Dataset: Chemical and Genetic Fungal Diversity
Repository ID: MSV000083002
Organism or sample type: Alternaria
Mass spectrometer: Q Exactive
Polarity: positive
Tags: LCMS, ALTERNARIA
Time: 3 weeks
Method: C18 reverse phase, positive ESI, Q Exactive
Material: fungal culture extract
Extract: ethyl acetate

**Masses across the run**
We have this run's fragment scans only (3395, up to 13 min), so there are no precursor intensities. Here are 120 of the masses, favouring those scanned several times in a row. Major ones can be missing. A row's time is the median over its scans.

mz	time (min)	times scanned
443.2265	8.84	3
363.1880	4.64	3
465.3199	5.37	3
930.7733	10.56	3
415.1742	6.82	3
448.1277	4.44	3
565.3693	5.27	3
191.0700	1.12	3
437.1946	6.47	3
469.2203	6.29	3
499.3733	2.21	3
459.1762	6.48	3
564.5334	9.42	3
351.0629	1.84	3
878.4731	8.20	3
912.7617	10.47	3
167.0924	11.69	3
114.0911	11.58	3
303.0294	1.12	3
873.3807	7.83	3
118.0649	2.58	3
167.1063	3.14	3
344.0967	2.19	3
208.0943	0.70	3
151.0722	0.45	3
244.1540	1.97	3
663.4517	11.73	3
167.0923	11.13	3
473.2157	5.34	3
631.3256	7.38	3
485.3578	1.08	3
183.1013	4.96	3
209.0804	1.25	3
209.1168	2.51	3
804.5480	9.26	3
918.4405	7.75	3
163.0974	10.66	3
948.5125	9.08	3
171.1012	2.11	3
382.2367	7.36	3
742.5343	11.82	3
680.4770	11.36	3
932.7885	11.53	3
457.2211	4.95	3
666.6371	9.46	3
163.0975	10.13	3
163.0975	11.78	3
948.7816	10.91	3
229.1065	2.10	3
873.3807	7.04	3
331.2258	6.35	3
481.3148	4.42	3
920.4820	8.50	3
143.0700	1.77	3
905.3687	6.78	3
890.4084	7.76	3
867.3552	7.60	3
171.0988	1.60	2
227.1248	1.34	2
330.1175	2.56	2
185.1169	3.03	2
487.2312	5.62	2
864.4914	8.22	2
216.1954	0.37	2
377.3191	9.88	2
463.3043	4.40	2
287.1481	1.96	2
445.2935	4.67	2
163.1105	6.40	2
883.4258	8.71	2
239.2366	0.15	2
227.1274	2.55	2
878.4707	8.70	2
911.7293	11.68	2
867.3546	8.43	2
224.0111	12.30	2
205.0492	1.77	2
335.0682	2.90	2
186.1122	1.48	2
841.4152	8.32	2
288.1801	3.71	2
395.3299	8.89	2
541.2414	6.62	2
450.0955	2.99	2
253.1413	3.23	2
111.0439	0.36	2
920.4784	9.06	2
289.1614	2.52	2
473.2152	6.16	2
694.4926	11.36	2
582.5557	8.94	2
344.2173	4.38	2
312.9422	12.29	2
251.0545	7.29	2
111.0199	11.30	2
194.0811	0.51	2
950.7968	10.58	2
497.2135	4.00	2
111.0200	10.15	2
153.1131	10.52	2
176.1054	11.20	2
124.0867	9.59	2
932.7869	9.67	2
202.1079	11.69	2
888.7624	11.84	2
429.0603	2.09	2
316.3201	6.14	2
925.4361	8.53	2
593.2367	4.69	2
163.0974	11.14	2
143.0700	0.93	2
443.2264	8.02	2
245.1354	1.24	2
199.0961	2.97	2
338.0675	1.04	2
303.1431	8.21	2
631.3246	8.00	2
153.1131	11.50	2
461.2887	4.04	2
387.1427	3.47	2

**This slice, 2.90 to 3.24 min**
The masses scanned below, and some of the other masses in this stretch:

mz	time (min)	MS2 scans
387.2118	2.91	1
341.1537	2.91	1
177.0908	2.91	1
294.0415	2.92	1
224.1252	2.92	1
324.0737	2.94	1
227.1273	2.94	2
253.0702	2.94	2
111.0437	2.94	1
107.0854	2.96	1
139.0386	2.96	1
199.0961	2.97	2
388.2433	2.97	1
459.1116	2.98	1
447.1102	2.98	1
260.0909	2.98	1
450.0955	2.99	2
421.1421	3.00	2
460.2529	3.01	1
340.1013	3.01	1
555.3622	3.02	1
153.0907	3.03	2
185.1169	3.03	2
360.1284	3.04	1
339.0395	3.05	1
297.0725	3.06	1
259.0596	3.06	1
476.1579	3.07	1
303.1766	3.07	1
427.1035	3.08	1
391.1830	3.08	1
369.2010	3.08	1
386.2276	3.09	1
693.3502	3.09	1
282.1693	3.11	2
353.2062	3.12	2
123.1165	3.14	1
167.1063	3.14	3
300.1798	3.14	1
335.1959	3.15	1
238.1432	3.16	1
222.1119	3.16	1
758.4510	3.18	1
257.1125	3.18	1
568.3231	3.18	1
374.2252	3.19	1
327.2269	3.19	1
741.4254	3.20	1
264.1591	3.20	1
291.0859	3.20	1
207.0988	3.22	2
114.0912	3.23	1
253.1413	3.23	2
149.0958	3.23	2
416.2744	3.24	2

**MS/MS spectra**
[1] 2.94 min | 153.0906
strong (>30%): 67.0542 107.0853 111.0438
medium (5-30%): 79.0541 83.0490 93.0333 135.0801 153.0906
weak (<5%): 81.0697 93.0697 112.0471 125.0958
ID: Composition C9H13O2+; not identified further. Estimated probability 0.99.
Annotated peaks:
  67.0542: C5H7+ (C4H6O2 lost)
  79.0541: C6H7+ (C3H6O2 lost)
  81.0697: C6H9+ (C3H4O2 lost)
  83.0490: C5H7O+ (C4H6O lost)
  93.0333: C6H5O+ (C3H8O lost)
  107.0853: C8H11+ (CH2O2 lost)
  111.0438: C6H7O2+ (C3H6 lost)
  135.0801: C9H11O+ (H2O lost)
  153.0906: C9H13O2+ precursor

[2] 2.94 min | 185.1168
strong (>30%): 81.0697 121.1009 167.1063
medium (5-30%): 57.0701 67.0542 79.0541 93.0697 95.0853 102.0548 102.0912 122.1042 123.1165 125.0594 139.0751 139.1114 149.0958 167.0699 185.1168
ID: Ion C10H17O3+, likely [M+H]+ of C10H16O3; structure open. Estimated probability 0.94.
Annotated peaks:
  57.0701: C4H9+
  67.0542: C5H7+
  79.0541: C6H7+
  81.0697: C6H9+
  93.0697: C7H9+ (C3H8O3 lost)
  95.0853: C7H11+ (C3H6O3 lost)
  123.1165: C9H15+ (CH2O3 lost)
  125.0594: C7H9O2+ (C3H8O lost)
  139.0751: C8H11O2+ (C2H6O lost)
  139.1114: C9H15O+ (CH2O2 lost)
  149.0958: C10H13O+ (2 H2O lost)
  167.1063: C10H15O2+ (H2O lost)
  185.1168: C10H17O3+ precursor

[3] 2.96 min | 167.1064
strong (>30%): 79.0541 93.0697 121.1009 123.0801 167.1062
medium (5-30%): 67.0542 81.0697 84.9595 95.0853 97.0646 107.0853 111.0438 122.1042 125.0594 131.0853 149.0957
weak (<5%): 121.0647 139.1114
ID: Composition C10H15O2+; not identified further. Estimated probability 1.00.
Annotated peaks:
  67.0542: C5H7+
  79.0541: C6H7+ (C4H8O2 lost)
  81.0697: C6H9+ (C4H6O2 lost)
  93.0697: C7H9+ (C3H6O2 lost)
  95.0853: C7H11+ (C3H4O2 lost)
  97.0646: C6H9O+ (C4H6O lost)
  107.0853: C8H11+ (C2H4O2 lost)
  111.0438: C6H7O2+ (C4H8 lost)
  121.0647: C8H9O+ (C2H6O lost)
  123.0801: C8H11O+ (C2H4O lost)
  125.0594: C7H9O2+ (C3H6 lost)
  131.0853: C10H11+ (2 H2O lost)
  139.1114: C9H15O+ (CO lost)
  149.0957: C10H13O+ (H2O lost)
  167.1062: C10H15O2+ precursor

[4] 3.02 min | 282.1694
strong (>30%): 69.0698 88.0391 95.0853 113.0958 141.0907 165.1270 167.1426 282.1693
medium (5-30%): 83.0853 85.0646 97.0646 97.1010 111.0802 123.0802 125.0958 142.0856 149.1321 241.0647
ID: Composition C15H24NO4+; not identified further. Estimated probability 0.99. Class: Carboxylic acids and derivatives.
Annotated peaks:
  69.0698: C5H9+
  83.0853: C6H11+
  85.0646: C5H9O+
  88.0391: C3H6NO2+
  95.0853: C7H11+
  97.0646: C6H9O+
  97.1010: C7H13+
  111.0802: C7H11O+
  113.0958: C7H13O+
  123.0802: C8H11O+
  125.0958: C8H13O+
  141.0907: C8H13O2+
  142.0856: C7H12NO2+
  149.1321: C11H17+
  165.1270: C11H17O+
  167.1426: C11H19O+
  282.1693: C15H24NO4+ precursor

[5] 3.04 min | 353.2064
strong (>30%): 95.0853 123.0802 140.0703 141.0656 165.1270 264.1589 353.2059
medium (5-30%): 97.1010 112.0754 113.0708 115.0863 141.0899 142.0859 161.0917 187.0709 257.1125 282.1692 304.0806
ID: Composition C18H29N2O5+; not identified further. Estimated probability 0.93.
Annotated peaks:
  95.0853: C7H11+
  97.1010: C7H13+
  112.0754: C6H10NO+
  113.0708: C5H9N2O+
  115.0863: C5H11N2O+
  123.0802: C8H11O+
  140.0703: C7H10NO2+
  141.0656: C6H9N2O2+
  141.0899: C8H13O2+
  142.0859: C7H12NO2+
  161.0917: C6H13N2O3+
  165.1270: C11H17O+
  187.0709: C7H11N2O4+
  257.1125: C11H17N2O5+ (C7H12 lost)
  264.1589: C15H22NO3+ (C3H7NO2 lost)
  282.1692: C15H24NO4+ (C3H5NO lost)
  353.2059: C18H29N2O5+ precursor

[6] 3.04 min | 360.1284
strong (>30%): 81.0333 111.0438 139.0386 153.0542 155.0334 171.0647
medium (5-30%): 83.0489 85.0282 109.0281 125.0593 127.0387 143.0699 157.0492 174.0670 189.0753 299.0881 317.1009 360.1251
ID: Composition C15H22NO9+; not identified further. Estimated probability 0.99.
Annotated peaks:
  81.0333: C5H5O+
  83.0489: C5H7O+
  85.0282: C4H5O2+
  109.0281: C6H5O2+
  111.0438: C6H7O2+
  125.0593: C7H9O2+
  127.0387: C6H7O3+
  139.0386: C7H7O3+
  143.0699: C7H11O3+
  153.0542: C8H9O3+
  155.0334: C7H7O4+
  157.0492: C7H9O4+
  171.0647: C8H11O4+
  189.0753: C8H13O5+
  360.1251: C15H22NO9+ precursor

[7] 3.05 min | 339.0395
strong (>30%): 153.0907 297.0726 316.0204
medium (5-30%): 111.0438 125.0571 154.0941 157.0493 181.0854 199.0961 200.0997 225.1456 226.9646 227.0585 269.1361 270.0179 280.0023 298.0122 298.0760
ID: Low-mass fragments fit 157.0493 C7H9O4+, 111.0438 C6H7O2+.

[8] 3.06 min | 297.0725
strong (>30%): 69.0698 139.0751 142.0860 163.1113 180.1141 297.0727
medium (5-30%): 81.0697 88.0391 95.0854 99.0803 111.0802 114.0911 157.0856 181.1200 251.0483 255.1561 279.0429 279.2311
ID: Composition C15H14NaO5+; not identified further. Another ion of the same compound would help confirm this.

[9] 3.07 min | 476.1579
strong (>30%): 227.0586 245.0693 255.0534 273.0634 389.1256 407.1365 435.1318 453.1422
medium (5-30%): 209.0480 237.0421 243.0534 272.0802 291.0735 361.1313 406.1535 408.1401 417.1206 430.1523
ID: Level 4: C19H20F2N9O4+.
Annotated peaks:
  209.0480: C5H7F2N4O3+
  243.0534: C9H4FN8+
  273.0634: C10H6FN8O+
  389.1256: C19H14FN8O+
  417.1206: C17H15F2N8O3+ (C2H5NO lost)
  430.1523: C18H18F2N9O2+ (CH2O2 lost)
  435.1318: C17H17F2N8O4+ (C2H3N lost)

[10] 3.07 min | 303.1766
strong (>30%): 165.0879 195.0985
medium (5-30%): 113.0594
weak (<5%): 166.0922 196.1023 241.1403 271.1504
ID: Composition C11H23N6O4+; not identified further. Estimated probability 0.90.
Annotated peaks:
  113.0594: C6H9O2+
  165.0879: C6H9N6+

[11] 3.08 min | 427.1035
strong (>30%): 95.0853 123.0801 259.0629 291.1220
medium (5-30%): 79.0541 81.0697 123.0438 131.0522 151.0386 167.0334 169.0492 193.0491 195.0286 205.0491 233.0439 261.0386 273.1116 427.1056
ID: Ion C19H23O9S+, likely [M+H]+ of C19H22O9S; structure open. Estimated probability 0.99.
Candidates for C19H22O9S [M+H]+, with the chance of each:
  7% CC1CCCC(S(=O)CC(=O)C(=O)O)CC(=O)c2c(O)cc(O)cc2CC(=O)O1 (in silico)
  5% Cyclosulfoxicurvularin, CC1CCCC2C(C(=O)c3c(O)cc(O)cc3CC(=O)O1)C(O)(C(=O)O)C[S+]2[O-]
  88% other
Annotated peaks:
  79.0541: C6H7+
  81.0697: C6H9+
  95.0853: C7H11+
  123.0438: C7H7O2+
  123.0801: C8H11O+
  131.0522: C6H11OS+
  151.0386: C8H7O3+
  167.0334: C8H7O4+
  169.0492: C8H9O4+
  193.0491: C10H9O4+
  195.0286: C9H7O5+
  205.0491: C11H9O4+
  233.0439: C12H9O5+
  259.0629: C11H15O5S+
  261.0386: C13H9O6+
  273.1116: C16H17O4+
  291.1220: C16H19O5+
  427.1056: C19H23O9S+ precursor

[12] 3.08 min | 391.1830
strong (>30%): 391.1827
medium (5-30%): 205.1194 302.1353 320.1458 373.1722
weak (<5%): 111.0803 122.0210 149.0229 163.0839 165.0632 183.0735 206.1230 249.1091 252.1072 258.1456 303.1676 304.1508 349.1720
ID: Ion C18H28N2NaO6+, likely [M+Na]+ of C18H28N2O6; structure open. Estimated probability 0.93.
Annotated peaks:
  111.0803: C7H11O+
  122.0210: C4H5NNaO2+
  149.0229: C8H5O3+
  163.0839: C7H12N2NaO+
  165.0632: C6H10N2NaO2+
  183.0735: C6H12N2NaO3+
  205.1194: C11H18NaO2+
  249.1091: C12H18NaO4+
  258.1456: C14H21NNaO2+
  302.1353: C15H21NNaO4+ (C3H7NO2 lost)
  303.1676: C15H24N2NaO3+ (C3H4O3 lost)
  304.1508: C15H23NNaO4+ (C3H5NO2 lost)
  320.1458: C15H23NNaO5+ (C3H5NO lost)
  349.1720: C16H26N2NaO5+ (C2H2O lost)
  373.1722: C18H26N2NaO5+ (H2O lost)
  391.1827: C18H28N2NaO6+ precursor

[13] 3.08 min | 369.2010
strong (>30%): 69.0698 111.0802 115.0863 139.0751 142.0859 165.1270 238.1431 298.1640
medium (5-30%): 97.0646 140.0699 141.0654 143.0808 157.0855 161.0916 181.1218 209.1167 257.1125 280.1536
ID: Elutes with scan 12, and together they fit one molecule, C18H28N2O6, as [M+Na]+ there and [M+H]+ here. That would make the ion C18H29N2O6+.
Annotated peaks:
  69.0698: C5H9+
  97.0646: C6H9O+
  111.0802: C7H11O+
  115.0863: C5H11N2O+
  139.0751: C8H11O2+
  140.0699: C7H10NO2+
  141.0654: C6H9N2O2+
  142.0859: C7H12NO2+
  143.0808: C6H11N2O2+
  157.0855: C8H13O3+
  161.0916: C6H13N2O3+
  165.1270: C11H17O+
  181.1218: C11H17O2+
  209.1167: C12H17O3+
  238.1431: C13H20NO3+
  257.1125: C11H17N2O5+
  280.1536: C15H22NO4+ (C3H7NO2 lost)
  298.1640: C15H24NO5+ (C3H5NO lost)

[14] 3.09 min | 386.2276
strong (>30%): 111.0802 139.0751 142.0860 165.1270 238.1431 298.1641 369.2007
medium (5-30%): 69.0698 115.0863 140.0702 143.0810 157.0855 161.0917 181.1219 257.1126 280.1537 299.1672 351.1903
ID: Comes out with scan 12, and together they fit one molecule, C18H28N2O6, as [M+Na]+ there and [M+NH4]+ here. The ion is then C18H32N3O6+.
Annotated peaks:
  69.0698: C5H9+
  111.0802: C7H11O+
  115.0863: C5H11N2O+
  139.0751: C8H11O2+
  140.0702: C7H10NO2+
  142.0860: C7H12NO2+
  143.0810: C6H11N2O2+
  157.0855: C8H13O3+
  161.0917: C6H13N2O3+
  165.1270: C11H17O+
  181.1219: C11H17O2+
  238.1431: C13H20NO3+
  257.1126: C11H17N2O5+
  280.1537: C15H22NO4+
  298.1641: C15H24NO5+ (C3H8N2O lost)
  351.1903: C18H27N2O5+ (H2O + NH3 lost)
  369.2007: C18H29N2O6+ (NH3 lost)

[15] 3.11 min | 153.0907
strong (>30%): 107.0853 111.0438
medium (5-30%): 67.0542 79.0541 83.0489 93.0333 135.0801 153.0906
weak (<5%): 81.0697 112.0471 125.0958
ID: Composition C9H13O2+; not identified further. Estimated probability 0.99.
Annotated peaks:
  67.0542: C5H7+ (C4H6O2 lost)
  79.0541: C6H7+ (C3H6O2 lost)
  81.0697: C6H9+ (C3H4O2 lost)
  83.0489: C5H7O+ (C4H6O lost)
  93.0333: C6H5O+ (C3H8O lost)
  107.0853: C8H11+ (CH2O2 lost)
  111.0438: C6H7O2+ (C3H6 lost)
  135.0801: C9H11O+ (H2O lost)
  153.0906: C9H13O2+ precursor

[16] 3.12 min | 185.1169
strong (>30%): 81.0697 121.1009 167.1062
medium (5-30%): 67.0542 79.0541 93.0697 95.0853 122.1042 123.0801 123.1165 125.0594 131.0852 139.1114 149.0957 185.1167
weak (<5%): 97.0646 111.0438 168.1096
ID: Ion C10H17O3+, likely [M+H]+ of C10H16O3; structure open. Estimated probability 0.94.
Annotated peaks:
  67.0542: C5H7+
  79.0541: C6H7+
  81.0697: C6H9+
  93.0697: C7H9+ (C3H8O3 lost)
  95.0853: C7H11+ (C3H6O3 lost)
  111.0438: C6H7O2+ (C4H10O lost)
  123.0801: C8H11O+ (C2H6O2 lost)
  123.1165: C9H15+ (CH2O3 lost)
  125.0594: C7H9O2+ (C3H8O lost)
  131.0852: C10H11+ (3 H2O lost)
  139.1114: C9H15O+ (CH2O2 lost)
  149.0957: C10H13O+ (2 H2O lost)
  167.1062: C10H15O2+ (H2O lost)
  185.1167: C10H17O3+ precursor

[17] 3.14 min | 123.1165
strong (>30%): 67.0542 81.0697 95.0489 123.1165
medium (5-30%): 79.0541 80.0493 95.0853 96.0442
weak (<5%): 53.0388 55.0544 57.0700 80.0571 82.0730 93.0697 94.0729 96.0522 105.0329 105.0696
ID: Composition C9H15+; not identified further. Estimated probability 0.98.
Annotated peaks:
  67.0542: C5H7+ (C4H8 lost)
  79.0541: C6H7+ (C3H8 lost)
  81.0697: C6H9+ (C3H6 lost)
  95.0853: C7H11+ (C2H4 lost)
  123.1165: C9H15+ precursor

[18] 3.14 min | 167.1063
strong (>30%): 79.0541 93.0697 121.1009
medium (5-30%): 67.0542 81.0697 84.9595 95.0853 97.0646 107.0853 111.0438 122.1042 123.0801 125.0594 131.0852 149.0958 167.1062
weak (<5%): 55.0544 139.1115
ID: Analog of FA 9:2; mass difference +12.0000, +C. Likely C10H14O2, observed as [M+H]+. The link is tentative.
Annotated peaks:
  55.0544: C4H7+
  67.0542: C5H7+
  79.0541: C6H7+ (C4H8O2 lost)
  81.0697: C6H9+ (C4H6O2 lost)
  93.0697: C7H9+ (C3H6O2 lost)
  95.0853: C7H11+ (C3H4O2 lost)
  97.0646: C6H9O+ (C4H6O lost)
  107.0853: C8H11+ (C2H4O2 lost)
  111.0438: C6H7O2+ (C4H8 lost)
  123.0801: C8H11O+ (C2H4O lost)
  125.0594: C7H9O2+ (C3H6 lost)
  131.0852: C10H11+ (2 H2O lost)
  149.0958: C10H13O+ (H2O lost)
  167.1062: C10H15O2+ precursor

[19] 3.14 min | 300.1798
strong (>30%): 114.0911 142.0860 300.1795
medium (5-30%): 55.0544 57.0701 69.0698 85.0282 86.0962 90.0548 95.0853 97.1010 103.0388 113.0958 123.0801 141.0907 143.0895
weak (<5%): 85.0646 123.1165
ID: Composition C15H26NO5+; not identified further. Estimated probability 0.99. Class: Carboxylic acids and derivatives.
Annotated peaks:
  55.0544: C4H7+
  57.0701: C4H9+
  69.0698: C5H9+
  85.0282: C4H5O2+
  85.0646: C5H9O+
  86.0962: C5H12N+
  90.0548: C3H8NO2+
  95.0853: C7H11+
  97.1010: C7H13+
  103.0388: C4H7O3+
  113.0958: C7H13O+
  114.0911: C6H12NO+
  123.0801: C8H11O+
  123.1165: C9H15+
  141.0907: C8H13O2+
  142.0860: C7H12NO2+
  300.1795: C15H26NO5+ precursor

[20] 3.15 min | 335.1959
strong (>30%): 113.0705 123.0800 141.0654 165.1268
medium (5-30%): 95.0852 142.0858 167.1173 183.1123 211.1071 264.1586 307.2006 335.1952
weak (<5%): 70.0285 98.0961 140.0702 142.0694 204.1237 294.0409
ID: Composition C18H27N2O4+; not identified further. Estimated probability 0.93.
Annotated peaks:
  70.0285: C3H4NO+
  95.0852: C7H11+
  113.0705: C5H9N2O+
  123.0800: C8H11O+
  140.0702: C7H10NO2+
  141.0654: C6H9N2O2+
  142.0858: C7H12NO2+
  165.1268: C11H17O+
  167.1173: C9H15N2O+
  183.1123: C9H15N2O2+
  211.1071: C10H15N2O3+
  264.1586: C15H22NO3+ (C3H5NO lost)
  307.2006: C17H27N2O3+ (CO lost)
  335.1952: C18H27N2O4+ precursor

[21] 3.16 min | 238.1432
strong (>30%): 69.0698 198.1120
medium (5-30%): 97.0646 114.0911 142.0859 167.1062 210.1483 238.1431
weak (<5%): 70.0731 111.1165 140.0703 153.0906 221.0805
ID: Composition C13H20NO3+; not identified further. Estimated probability 0.99.
Annotated peaks:
  69.0698: C5H9+
  97.0646: C6H9O+
  114.0911: C6H12NO+
  142.0859: C7H12NO2+ (C6H8O lost)
  167.1062: C10H15O2+ (C3H5NO lost)
  198.1120: C10H16NO3+ (C3H4 lost)
  210.1483: C12H20NO2+ (CO lost)
  238.1431: C13H20NO3+ precursor

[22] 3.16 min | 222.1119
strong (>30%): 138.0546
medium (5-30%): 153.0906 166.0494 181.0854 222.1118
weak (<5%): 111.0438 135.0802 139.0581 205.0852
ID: Composition C12H16NO3+; not identified further. Estimated probability 1.00.
Annotated peaks:
  138.0546: C7H8NO2+ (C5H8O lost)
  153.0906: C9H13O2+ (C3H3NO lost)
  166.0494: C8H8NO3+ (C4H8 lost)
  181.0854: C10H13O3+ (C2H3N lost)
  222.1118: C12H16NO3+ precursor

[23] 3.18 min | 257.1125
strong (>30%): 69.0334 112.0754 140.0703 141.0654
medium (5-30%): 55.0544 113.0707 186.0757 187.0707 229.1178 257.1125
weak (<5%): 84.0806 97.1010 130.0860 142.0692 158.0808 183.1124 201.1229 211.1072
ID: Composition C11H17N2O5+; not identified further. Estimated probability 0.98.
Annotated peaks:
  55.0544: C4H7+
  69.0334: C4H5O+
  112.0754: C6H10NO+
  113.0707: C5H9N2O+
  140.0703: C7H10NO2+
  141.0654: C6H9N2O2+
  158.0808: C7H12NO3+ (C4H5NO2 lost)
  183.1124: C9H15N2O2+ (C2H2O3 lost)
  186.0757: C8H12NO4+ (C3H5NO lost)
  187.0707: C7H11N2O4+ (C4H6O lost)
  229.1178: C10H17N2O4+ (CO lost)
  257.1125: C11H17N2O5+ precursor

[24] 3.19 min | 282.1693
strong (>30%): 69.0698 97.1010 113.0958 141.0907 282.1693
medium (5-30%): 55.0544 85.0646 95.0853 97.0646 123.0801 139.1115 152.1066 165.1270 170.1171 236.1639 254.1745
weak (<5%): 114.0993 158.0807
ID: Composition C15H24NO4+; not identified further. Estimated probability 0.99.
Annotated peaks:
  55.0544: C4H7+
  69.0698: C5H9+
  85.0646: C5H9O+
  95.0853: C7H11+
  97.0646: C6H9O+
  97.1010: C7H13+
  113.0958: C7H13O+
  123.0801: C8H11O+
  139.1115: C9H15O+
  141.0907: C8H13O2+
  152.1066: C9H14NO+
  158.0807: C7H12NO3+
  165.1270: C11H17O+
  170.1171: C9H16NO2+
  236.1639: C14H22NO2+ (CH2O2 lost)
  254.1745: C14H24NO3+ (CO lost)
  282.1693: C15H24NO4+ precursor

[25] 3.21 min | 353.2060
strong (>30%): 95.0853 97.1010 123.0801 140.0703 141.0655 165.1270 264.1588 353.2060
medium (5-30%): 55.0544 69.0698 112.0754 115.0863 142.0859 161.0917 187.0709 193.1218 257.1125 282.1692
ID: Composition C18H29N2O5+; not identified further. Estimated probability 0.93.
Annotated peaks:
  55.0544: C4H7+
  69.0698: C5H9+
  95.0853: C7H11+
  97.1010: C7H13+
  112.0754: C6H10NO+
  115.0863: C5H11N2O+
  123.0801: C8H11O+
  140.0703: C7H10NO2+
  141.0655: C6H9N2O2+
  142.0859: C7H12NO2+
  161.0917: C6H13N2O3+
  165.1270: C11H17O+
  187.0709: C7H11N2O4+
  193.1218: C12H17O2+
  257.1125: C11H17N2O5+ (C7H12 lost)
  264.1588: C15H22NO3+ (C3H7NO2 lost)
  282.1692: C15H24NO4+ (C3H5NO lost)
  353.2060: C18H29N2O5+ precursor

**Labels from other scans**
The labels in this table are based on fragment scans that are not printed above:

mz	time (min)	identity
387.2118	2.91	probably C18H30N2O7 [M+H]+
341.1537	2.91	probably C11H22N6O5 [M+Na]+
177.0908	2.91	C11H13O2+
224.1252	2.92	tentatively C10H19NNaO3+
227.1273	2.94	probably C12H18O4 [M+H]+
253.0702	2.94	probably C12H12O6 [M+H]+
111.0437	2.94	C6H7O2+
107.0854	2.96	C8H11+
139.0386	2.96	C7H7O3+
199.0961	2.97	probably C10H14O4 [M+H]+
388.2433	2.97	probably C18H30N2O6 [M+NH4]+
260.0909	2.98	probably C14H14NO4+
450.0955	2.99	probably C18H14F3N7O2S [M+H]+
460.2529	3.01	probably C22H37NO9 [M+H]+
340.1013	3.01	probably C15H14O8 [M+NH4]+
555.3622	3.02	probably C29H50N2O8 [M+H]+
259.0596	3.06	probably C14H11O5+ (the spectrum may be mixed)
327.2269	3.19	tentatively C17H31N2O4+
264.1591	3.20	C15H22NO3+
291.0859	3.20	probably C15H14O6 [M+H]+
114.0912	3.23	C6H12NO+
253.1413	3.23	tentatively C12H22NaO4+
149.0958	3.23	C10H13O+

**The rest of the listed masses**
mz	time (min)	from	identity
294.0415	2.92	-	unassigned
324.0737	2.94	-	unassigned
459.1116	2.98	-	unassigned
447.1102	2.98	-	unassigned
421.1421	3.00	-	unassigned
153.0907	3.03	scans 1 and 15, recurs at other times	C9H13O2+ (perhaps background, or a peak's tail)
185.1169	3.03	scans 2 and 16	probably C10H16O3 [M+H]+
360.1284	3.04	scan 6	C15H22NO9+
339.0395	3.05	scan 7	unassigned
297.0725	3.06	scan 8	probably C15H14NaO5+
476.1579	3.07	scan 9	C19H20F2N9O4+
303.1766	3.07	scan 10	C11H23N6O4+
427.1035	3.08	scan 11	probably C19H22O9S [M+H]+
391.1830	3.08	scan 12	probably C18H28N2O6 [M+Na]+
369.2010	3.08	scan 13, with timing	probably [M+H]+ of the molecule that gives 391.1830 (C18H28N2O6)
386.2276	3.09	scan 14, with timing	probably [M+NH4]+ of the molecule that gives 391.1830 (C18H28N2O6)
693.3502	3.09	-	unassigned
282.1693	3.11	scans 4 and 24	C15H24NO4+
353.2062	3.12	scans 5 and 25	C18H29N2O5+
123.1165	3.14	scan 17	C9H15+
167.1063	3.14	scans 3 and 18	probably C10H14O2 [M+H]+
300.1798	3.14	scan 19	C15H26NO5+
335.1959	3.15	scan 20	C18H27N2O4+
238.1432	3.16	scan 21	C13H20NO3+
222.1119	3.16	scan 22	C12H16NO3+
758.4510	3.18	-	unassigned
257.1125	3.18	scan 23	C11H17N2O5+
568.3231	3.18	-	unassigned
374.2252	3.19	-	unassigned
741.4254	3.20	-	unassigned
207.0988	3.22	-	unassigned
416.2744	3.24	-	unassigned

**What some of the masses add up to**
- At 3.08 min, 3 masses probably come from one molecule, C18H28N2O6: 391.1830 [M+Na]+, 369.2010 [M+H]+ and 386.2276 [M+NH4]+.